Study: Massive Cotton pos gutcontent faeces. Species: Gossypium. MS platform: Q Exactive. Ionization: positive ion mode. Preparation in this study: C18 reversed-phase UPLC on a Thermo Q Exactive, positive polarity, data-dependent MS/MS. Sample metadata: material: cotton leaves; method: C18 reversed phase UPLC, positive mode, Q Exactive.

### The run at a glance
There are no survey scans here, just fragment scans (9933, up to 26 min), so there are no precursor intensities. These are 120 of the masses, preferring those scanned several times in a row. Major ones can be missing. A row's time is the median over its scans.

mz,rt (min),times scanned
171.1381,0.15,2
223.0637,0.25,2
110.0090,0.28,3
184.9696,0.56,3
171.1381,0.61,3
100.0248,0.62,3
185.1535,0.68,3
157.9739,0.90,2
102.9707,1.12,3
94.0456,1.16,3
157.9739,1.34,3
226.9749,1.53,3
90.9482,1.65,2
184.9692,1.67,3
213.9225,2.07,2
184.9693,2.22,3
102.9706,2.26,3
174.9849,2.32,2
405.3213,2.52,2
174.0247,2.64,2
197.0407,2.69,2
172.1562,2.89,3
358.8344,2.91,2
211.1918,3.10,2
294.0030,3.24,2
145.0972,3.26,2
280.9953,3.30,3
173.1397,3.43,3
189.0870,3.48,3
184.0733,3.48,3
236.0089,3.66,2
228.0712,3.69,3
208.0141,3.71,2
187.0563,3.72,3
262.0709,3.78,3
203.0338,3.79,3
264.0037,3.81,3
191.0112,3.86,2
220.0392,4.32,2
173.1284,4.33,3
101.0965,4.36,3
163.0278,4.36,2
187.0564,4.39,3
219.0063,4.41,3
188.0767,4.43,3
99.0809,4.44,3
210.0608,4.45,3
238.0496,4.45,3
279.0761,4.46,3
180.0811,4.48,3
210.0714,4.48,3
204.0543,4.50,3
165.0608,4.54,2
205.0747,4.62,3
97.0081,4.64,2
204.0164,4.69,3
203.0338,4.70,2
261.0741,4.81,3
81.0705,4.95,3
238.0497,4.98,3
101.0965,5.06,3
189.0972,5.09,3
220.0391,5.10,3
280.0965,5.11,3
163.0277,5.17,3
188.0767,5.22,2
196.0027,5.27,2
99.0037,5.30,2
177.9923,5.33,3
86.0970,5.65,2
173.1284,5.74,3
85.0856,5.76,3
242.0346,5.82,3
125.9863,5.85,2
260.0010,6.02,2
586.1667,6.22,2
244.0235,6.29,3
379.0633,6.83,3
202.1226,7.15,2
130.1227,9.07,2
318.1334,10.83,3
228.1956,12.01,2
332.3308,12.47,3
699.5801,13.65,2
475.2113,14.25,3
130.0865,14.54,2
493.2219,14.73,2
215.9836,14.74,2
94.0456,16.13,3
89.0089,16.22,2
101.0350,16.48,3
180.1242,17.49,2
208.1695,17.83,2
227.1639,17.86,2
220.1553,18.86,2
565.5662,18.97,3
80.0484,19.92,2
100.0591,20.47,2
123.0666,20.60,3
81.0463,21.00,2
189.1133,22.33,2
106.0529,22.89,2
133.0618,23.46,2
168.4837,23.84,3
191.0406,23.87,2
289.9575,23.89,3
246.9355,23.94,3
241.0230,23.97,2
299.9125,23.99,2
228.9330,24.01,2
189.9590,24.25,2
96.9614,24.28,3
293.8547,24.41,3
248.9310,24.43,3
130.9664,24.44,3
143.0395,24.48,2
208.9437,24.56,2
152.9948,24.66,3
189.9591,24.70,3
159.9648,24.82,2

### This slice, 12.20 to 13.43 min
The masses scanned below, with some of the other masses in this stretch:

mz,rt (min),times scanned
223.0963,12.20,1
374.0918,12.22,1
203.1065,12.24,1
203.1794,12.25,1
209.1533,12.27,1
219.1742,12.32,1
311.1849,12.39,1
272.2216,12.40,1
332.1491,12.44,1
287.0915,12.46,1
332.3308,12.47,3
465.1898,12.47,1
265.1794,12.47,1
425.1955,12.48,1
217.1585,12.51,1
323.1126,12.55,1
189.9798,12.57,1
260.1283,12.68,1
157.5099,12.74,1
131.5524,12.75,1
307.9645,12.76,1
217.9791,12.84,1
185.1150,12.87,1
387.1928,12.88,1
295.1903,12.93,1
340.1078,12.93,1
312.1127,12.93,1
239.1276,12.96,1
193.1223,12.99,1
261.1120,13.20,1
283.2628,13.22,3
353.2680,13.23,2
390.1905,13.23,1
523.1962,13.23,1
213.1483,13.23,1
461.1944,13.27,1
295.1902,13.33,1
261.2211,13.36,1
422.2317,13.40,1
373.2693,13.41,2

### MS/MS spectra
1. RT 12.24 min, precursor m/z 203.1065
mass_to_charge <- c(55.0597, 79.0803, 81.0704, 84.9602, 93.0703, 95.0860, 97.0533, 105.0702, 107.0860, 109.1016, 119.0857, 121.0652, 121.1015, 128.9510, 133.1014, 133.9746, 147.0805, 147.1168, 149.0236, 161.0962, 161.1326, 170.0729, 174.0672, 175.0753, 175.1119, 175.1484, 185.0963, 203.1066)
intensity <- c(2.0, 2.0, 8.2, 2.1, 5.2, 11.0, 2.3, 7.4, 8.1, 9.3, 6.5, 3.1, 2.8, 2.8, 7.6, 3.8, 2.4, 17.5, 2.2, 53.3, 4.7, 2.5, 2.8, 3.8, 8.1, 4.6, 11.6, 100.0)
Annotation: Ion formula C13H15O2+; adduct and structure open. Estimated probability 1.00.
Peak assignments:
  81.0704 = C6H9+ loss of C7H6O2
  93.0703 = C7H9+ loss of C6H6O2
  95.0860 = C7H11+ loss of C6H4O2
  105.0702 = C8H9+ loss of C5H6O2
  107.0860 = C8H11+ loss of C5H4O2
  119.0857 = C9H11+ loss of C4H4O2
  121.0652 = C8H9O+ loss of C5H6O
  121.1015 = C9H13+ loss of C4H2O2
  133.1014 = C10H13+ loss of C3H2O2
  147.0805 = C10H11O+ loss of C3H4O
  147.1168 = C11H15+ loss of C2O2
  161.0962 = C11H13O+ loss of C2H2O
  175.0753 = C11H11O2+ loss of C2H4
  175.1119 = C12H15O+ loss of CO
  185.0963 = C13H13O+ loss of H2O
  203.1066 = C13H15O2+ precursor

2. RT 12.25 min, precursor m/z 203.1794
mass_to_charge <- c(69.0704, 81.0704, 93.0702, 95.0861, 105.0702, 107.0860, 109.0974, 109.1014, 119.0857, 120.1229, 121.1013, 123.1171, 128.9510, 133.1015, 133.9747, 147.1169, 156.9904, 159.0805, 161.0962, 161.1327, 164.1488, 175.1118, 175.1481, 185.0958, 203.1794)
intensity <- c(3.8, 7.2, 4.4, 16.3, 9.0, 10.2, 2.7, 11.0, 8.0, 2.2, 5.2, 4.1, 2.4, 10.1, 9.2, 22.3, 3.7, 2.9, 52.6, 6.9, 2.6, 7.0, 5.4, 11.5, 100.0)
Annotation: Ion formula C15H23+; adduct and structure open. Estimated probability 1.00.
Peak assignments:
  69.0704 = C5H9+ loss of C10H14
  81.0704 = C6H9+ loss of C9H14
  93.0702 = C7H9+ loss of C8H14
  95.0861 = C7H11+ loss of C8H12
  105.0702 = C8H9+ loss of C7H14
  107.0860 = C8H11+ loss of C7H12
  109.1014 = C8H13+ loss of C7H10
  119.0857 = C9H11+ loss of C6H12
  121.1013 = C9H13+ loss of C6H10
  123.1171 = C9H15+ loss of C6H8
  133.1015 = C10H13+ loss of C5H10
  147.1169 = C11H15+ loss of C4H8
  161.1327 = C12H17+ loss of C3H6
  175.1481 = C13H19+ loss of C2H4
  203.1794 = C15H23+ precursor

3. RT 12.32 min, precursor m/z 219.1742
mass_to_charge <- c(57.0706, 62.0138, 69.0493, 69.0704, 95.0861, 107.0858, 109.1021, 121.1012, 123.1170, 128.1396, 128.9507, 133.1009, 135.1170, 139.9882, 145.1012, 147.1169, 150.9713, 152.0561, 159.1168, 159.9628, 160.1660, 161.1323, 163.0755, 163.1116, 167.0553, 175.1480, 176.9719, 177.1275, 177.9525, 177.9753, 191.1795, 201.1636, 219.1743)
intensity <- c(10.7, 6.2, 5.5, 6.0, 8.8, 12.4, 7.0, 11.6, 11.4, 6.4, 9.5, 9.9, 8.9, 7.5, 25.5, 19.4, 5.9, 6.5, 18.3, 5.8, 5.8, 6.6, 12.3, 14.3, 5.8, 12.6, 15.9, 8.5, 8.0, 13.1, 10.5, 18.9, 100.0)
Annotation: Ion formula C15H23O+; adduct and structure open. Estimated probability 1.00.
Peak assignments:
  57.0706 = C4H9+ loss of C11H14O
  69.0704 = C5H9+ loss of C10H14O
  95.0861 = C7H11+ loss of C8H12O
  107.0858 = C8H11+ loss of C7H12O
  109.1021 = C8H13+ loss of C7H10O
  121.1012 = C9H13+ loss of C6H10O
  123.1170 = C9H15+ loss of C6H8O
  133.1009 = C10H13+ loss of C5H10O
  135.1170 = C10H15+ loss of C5H8O
  145.1012 = C11H13+ loss of C4H10O
  147.1169 = C11H15+ loss of C4H8O
  159.1168 = C12H15+ loss of C3H8O
  161.1323 = C12H17+ loss of C3H6O
  163.1116 = C11H15O+ loss of C4H8
  175.1480 = C13H19+ loss of C2H4O
  177.1275 = C12H17O+ loss of C3H6
  191.1795 = C14H23+ loss of CO
  201.1636 = C15H21+ loss of H2O
  219.1743 = C15H23O+ precursor

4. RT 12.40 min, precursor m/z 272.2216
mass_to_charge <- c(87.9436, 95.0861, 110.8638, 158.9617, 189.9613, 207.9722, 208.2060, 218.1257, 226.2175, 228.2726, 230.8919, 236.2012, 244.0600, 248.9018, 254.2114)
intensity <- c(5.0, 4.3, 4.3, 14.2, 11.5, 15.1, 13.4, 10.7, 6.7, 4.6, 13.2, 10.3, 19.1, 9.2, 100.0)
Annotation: Ion formula C15H30NO3+; adduct and structure open.

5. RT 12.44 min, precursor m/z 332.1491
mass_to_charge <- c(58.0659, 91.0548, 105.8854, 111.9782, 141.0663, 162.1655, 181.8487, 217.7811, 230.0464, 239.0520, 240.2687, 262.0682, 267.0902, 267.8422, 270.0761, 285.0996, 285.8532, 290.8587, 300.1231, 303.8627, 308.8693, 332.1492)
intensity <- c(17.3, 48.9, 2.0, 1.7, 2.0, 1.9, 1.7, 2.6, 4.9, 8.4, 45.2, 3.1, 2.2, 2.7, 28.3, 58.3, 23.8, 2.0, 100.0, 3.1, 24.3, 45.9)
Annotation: Tentative composition C18H22NO5+. Estimated probability 0.77.
Peak assignments:
  58.0659 = C3H8N+
  91.0548 = C7H7+
  230.0464 = C12H8NO4+ loss of C6H14O
  270.0761 = C15H12NO4+
  285.0996 = C16H15NO4+•
  300.1231 = C17H18NO4+ loss of CH4O
  332.1492 = C18H22NO5+ precursor

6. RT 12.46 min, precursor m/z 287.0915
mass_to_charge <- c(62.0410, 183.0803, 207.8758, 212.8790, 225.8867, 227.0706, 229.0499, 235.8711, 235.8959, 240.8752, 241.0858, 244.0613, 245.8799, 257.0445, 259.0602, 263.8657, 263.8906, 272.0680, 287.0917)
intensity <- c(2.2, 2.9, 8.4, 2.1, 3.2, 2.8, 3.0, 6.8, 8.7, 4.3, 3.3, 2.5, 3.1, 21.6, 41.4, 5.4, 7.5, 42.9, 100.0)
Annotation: Ion formula C16H15O5+; adduct and structure open. Estimated probability 0.99.
Peak assignments:
  183.0803 = C13H11O+ loss of C3H4O4
  227.0706 = C14H11O3+ loss of C2H4O2
  229.0499 = C13H9O4+ loss of C3H6O
  257.0445 = C14H9O5+ loss of C2H6
  259.0602 = C14H11O5+ loss of C2H4
  272.0680 = C15H12O5+•
  287.0917 = C16H15O5+ precursor

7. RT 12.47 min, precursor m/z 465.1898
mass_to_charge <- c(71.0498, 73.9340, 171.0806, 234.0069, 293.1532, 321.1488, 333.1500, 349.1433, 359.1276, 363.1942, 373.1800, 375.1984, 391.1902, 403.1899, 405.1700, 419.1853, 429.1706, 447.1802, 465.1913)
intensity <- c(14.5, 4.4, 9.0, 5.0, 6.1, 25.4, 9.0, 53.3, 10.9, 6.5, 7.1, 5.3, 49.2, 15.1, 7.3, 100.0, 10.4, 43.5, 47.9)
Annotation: Losses from the precursor: H2O to 447.1802, 2 H2O to 429.1706, CH2O2 to 419.1853, C2H2O3 to 391.1902. Formula candidates: C19H33N2O9S+ 0.58; C21H30N4O6P+ 0.08. Top candidate: [M+H]+ of C19H32N2O9S. Under C19H33N2O9S+: peaks explained: 447.1802 C19H31N2O8S+, 429.1706 C19H29N2O7S+, 419.1853 C18H31N2O7S+, 405.1700 C17H29N2O7S+, 403.1899 C18H31N2O6S+, 391.1902 C17H31N2O6S+, 373.1800 C17H29N2O5S+, 363.1942 C19H27N2O5+, 359.1276 C15H23N2O6S+, 349.1433 C14H25N2O6S+, 333.1500 C14H25N2O5S+, 321.1488 C13H25N2O5S+, 293.1532 C12H25N2O4S+, 171.0806 C12H11O+, 71.0498 C4H7O+. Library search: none.

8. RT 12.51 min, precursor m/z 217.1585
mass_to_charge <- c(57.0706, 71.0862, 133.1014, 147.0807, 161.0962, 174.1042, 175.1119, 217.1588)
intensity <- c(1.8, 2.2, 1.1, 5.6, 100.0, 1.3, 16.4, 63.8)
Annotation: Ion formula C15H21O+; adduct and structure open. Estimated probability 1.00.
Peak assignments:
  147.0807 = C10H11O+ loss of C5H10
  161.0962 = C11H13O+ loss of C4H8
  175.1119 = C12H15O+ loss of C3H6
  217.1588 = C15H21O+ precursor

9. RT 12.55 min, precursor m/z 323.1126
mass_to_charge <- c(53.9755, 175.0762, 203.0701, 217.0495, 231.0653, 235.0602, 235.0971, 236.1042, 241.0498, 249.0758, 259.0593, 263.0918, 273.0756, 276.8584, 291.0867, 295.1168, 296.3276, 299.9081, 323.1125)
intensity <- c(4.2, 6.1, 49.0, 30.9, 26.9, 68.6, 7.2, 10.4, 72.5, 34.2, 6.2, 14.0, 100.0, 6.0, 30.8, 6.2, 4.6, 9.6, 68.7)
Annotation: Tentative composition C16H19O7+. Estimated probability 0.86.
Peak assignments:
  175.0762 = C11H11O2+ loss of C5H8O5
  217.0495 = C12H9O4+ loss of C4H10O3
  231.0653 = C13H11O4+ loss of C3H8O3
  235.0602 = C12H11O5+ loss of C4H8O2
  235.0971 = C13H15O4+ loss of C3H4O3
  241.0498 = C14H9O4+
  249.0758 = C13H13O5+ loss of C3H6O2
  263.0918 = C14H15O5+ loss of C2H4O2
  291.0867 = C15H15O6+ loss of CH4O
  323.1125 = C16H19O7+ precursor

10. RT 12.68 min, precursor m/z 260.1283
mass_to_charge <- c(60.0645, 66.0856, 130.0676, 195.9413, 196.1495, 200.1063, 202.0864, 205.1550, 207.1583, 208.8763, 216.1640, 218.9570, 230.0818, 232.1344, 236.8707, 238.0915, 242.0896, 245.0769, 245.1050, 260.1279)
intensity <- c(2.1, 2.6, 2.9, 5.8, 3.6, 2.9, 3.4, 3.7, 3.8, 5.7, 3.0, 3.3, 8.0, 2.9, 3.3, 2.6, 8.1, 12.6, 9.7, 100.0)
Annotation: Tentative composition C15H18NO3+.

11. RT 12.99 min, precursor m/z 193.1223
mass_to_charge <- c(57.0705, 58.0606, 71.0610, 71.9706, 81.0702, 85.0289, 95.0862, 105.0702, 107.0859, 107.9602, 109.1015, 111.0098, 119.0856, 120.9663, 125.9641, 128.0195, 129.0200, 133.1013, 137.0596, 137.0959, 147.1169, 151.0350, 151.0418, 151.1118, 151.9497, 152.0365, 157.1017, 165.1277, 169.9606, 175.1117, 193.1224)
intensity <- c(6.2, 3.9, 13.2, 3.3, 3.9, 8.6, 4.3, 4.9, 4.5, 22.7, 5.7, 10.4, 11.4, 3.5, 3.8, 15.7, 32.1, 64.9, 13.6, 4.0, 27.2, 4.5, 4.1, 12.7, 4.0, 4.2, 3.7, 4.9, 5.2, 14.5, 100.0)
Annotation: Ion formula C12H17O2+; adduct and structure open. Estimated probability 1.00.
Peak assignments:
  57.0705 = C4H9+ loss of C8H8O2
  81.0702 = C6H9+ loss of C6H8O2
  85.0289 = C4H5O2+ loss of C8H12
  95.0862 = C7H11+ loss of C5H6O2
  105.0702 = C8H9+ loss of C4H8O2
  107.0859 = C8H11+ loss of C4H6O2
  109.1015 = C8H13+ loss of C4H4O2
  119.0856 = C9H11+ loss of C3H6O2
  133.1013 = C10H13+ loss of C2H4O2
  137.0596 = C8H9O2+ loss of C4H8
  137.0959 = C9H13O+ loss of C3H4O
  147.1169 = C11H15+ loss of CH2O2
  151.1118 = C10H15O+ loss of C2H2O
  157.1017 = C12H13+ loss of 2 H2O
  165.1277 = C11H17O+ loss of CO
  175.1117 = C12H15O+ loss of H2O
  193.1224 = C12H17O2+ precursor

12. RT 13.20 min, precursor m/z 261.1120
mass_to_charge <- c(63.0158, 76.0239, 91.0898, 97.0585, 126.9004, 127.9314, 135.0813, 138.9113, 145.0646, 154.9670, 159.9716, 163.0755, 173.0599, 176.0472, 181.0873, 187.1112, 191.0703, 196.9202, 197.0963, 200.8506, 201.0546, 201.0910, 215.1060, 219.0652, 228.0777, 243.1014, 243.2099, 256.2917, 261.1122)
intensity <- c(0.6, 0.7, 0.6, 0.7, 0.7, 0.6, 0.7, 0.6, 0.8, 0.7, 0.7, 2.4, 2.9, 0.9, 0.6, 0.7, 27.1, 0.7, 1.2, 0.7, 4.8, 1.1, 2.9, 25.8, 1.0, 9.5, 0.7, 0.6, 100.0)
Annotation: Likely formula C15H16O4 ([M+H]+, ion C15H17O4+). Estimated probability 0.87.
Peak assignments:
  163.0755 = C10H11O2+ loss of C5H6O2
  173.0599 = C11H9O2+ loss of C4H8O2
  191.0703 = C11H11O3+ loss of C4H6O
  197.0963 = C14H13O+ loss of CH2O2 + H2O
  201.0546 = C12H9O3+ loss of C3H8O
  201.0910 = C13H13O2+ loss of C2H4O2
  219.0652 = C12H11O4+ loss of C3H6
  261.1122 = C15H17O4+ precursor
Possible structures for C15H16O4 [M+H]+ (probability):
  12% Hemigossypol, Cc1cc(O)c2c(C=O)c(O)c(O)c(C(C)C)c2c1
  3% Cc1cc2c(C(C)C)c(O)c(O)cc2c(O)c1C=O
  85% not listed

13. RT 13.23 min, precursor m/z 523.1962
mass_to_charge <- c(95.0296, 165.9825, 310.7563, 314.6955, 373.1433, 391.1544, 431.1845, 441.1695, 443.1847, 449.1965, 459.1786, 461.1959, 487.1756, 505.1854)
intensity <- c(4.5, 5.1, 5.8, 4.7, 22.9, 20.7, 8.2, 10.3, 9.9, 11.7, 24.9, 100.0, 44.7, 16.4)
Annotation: Tentative composition C29H31O9+. Estimated probability 0.58.
Peak assignments:
  391.1544 = C24H23O5+ loss of C5H8O4
  449.1965 = C27H29O6+ loss of C2H2O3
  461.1959 = C28H29O6+ loss of CH2O3
  487.1756 = C29H27O7+ loss of 2 H2O

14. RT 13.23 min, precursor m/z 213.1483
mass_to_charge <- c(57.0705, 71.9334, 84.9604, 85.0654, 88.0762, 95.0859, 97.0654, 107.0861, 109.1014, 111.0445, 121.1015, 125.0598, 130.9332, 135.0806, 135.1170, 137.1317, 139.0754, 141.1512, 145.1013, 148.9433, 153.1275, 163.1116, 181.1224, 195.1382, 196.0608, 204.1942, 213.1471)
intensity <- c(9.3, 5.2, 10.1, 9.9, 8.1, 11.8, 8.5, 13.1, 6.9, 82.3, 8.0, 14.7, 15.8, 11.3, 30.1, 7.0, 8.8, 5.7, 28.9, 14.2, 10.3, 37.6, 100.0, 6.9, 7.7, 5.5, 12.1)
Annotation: Likely formula C12H20O3 ([M+H]+, ion C12H21O3+). Estimated probability 0.95.
Peak assignments:
  57.0705 = C4H9+ loss of C8H12O3
  85.0654 = C5H9O+ loss of C7H12O2
  95.0859 = C7H11+ loss of C5H10O3
  97.0654 = C6H9O+ loss of C6H12O2
  107.0861 = C8H11+ loss of C4H10O3
  109.1014 = C8H13+ loss of C4H8O3
  111.0445 = C6H7O2+ loss of C6H14O
  121.1015 = C9H13+ loss of C3H8O3
  125.0598 = C7H9O2+ loss of C5H12O
  135.0806 = C9H11O+
  135.1170 = C10H15+ loss of C2H6O3
  139.0754 = C8H11O2+ loss of C4H10O
  145.1013 = C11H13+
  153.1275 = C10H17O+ loss of C2H4O2
  163.1116 = C11H15O+
  181.1224 = C11H17O2+ loss of CH4O
  195.1382 = C12H19O2+ loss of H2O
  213.1471 = C12H21O3+ precursor
Possible structures for C12H20O3 [M+H]+ (probability):
  6% 3-hexylidene-4-methoxy-5-methyloxolan-2-one, CCCCCC=C1C(=O)OC(C)C1OC
  4% 3-hexan-2-yl-4-(methoxymethyl)-2H-furan-5-one, CCCCC(C)C1=C(COC)C(=O)OC1
  4% 5-methoxy-3,4-dimethyl-5-pentylfuran-2-one, CCCCCC1(OC)OC(=O)C(C)=C1C
  86% not listed

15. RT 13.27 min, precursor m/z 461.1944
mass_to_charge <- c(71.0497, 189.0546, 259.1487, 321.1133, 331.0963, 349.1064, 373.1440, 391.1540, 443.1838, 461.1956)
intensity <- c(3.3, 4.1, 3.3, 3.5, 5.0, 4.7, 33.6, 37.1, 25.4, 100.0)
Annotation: Fragments with one fitting formula: 71.0497 C4H7O+. Formula candidates: C26H30NaO6+ 0.12. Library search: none.

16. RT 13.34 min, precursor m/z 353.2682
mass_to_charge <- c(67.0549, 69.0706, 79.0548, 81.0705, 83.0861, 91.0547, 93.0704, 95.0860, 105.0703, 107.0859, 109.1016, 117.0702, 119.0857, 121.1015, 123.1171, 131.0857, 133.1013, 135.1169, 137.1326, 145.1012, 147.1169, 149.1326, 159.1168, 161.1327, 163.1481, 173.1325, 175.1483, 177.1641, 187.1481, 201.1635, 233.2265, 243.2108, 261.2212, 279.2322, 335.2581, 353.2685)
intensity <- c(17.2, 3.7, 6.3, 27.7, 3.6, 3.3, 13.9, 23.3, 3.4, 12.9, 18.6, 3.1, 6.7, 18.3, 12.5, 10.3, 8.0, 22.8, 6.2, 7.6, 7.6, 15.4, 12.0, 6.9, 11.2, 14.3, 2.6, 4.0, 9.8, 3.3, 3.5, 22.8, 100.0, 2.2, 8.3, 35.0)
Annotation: Ion formula C21H37O4+; adduct and structure open. Estimated probability 1.00. Class: Fatty Acyls.
Peak assignments:
  67.0549 = C5H7+
  79.0548 = C6H7+
  81.0705 = C6H9+
  93.0704 = C7H9+
  95.0860 = C7H11+
  107.0859 = C8H11+
  109.1016 = C8H13+
  119.0857 = C9H11+
  121.1015 = C9H13+
  123.1171 = C9H15+
  131.0857 = C10H11+
  133.1013 = C10H13+
  135.1169 = C10H15+
  137.1326 = C10H17+
  145.1012 = C11H13+
  147.1169 = C11H15+
  149.1326 = C11H17+
  159.1168 = C12H15+
  161.1327 = C12H17+ loss of C9H20O4
  163.1481 = C12H19+ loss of C9H18O4
  173.1325 = C13H17+
  177.1641 = C13H21+ loss of C8H16O4
  187.1481 = C14H19+
  243.2108 = C18H27+
  353.2685 = C21H37O4+ precursor

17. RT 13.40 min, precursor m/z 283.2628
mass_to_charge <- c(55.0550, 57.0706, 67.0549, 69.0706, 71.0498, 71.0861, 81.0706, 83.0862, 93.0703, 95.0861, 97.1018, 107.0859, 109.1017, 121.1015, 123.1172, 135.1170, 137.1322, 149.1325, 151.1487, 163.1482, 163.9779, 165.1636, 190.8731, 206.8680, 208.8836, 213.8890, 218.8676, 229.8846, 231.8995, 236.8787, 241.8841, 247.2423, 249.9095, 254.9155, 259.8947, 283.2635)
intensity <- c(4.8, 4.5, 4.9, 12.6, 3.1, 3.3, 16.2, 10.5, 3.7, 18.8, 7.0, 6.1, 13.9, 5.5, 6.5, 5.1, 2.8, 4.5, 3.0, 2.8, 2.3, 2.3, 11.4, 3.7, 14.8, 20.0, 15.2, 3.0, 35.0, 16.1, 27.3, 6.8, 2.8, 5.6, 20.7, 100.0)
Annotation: Tentative composition C18H35O2+.

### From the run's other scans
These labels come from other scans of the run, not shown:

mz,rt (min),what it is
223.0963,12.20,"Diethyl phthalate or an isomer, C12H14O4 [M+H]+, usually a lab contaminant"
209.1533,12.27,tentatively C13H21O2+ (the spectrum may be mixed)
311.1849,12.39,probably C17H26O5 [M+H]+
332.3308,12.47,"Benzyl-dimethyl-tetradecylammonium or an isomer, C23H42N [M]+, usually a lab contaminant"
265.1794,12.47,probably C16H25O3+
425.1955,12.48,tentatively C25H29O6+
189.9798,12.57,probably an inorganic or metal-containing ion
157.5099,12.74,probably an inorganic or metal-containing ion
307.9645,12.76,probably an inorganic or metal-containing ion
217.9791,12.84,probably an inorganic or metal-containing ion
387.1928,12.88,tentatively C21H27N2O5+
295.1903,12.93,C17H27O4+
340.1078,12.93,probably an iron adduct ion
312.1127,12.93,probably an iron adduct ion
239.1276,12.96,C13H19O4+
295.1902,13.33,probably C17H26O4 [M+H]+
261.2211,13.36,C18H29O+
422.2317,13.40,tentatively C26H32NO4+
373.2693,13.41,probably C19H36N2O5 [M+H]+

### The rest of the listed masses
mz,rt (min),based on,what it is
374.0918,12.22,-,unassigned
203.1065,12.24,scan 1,C13H15O2+
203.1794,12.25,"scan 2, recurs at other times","C15H23+ (perhaps background, or a peak's tail)"
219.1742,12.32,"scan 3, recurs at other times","C15H23O+ (perhaps background, or a peak's tail)"
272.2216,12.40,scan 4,probably C15H30NO3+
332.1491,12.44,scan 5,tentatively C18H22NO5+
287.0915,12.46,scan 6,C16H15O5+
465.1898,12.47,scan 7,unassigned
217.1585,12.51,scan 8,C15H21O+
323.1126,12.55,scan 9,tentatively C16H19O7+
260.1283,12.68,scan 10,tentatively C15H18NO3+
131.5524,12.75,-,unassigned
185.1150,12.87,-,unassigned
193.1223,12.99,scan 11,C12H17O2+
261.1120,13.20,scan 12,probably C15H16O4 [M+H]+
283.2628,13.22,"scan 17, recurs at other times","tentatively C18H35O2+ (perhaps background, or a peak's tail)"
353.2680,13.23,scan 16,C21H37O4+
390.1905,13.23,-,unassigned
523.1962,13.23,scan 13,tentatively C29H31O9+
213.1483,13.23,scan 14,probably C12H20O3 [M+H]+
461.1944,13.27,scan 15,unassigned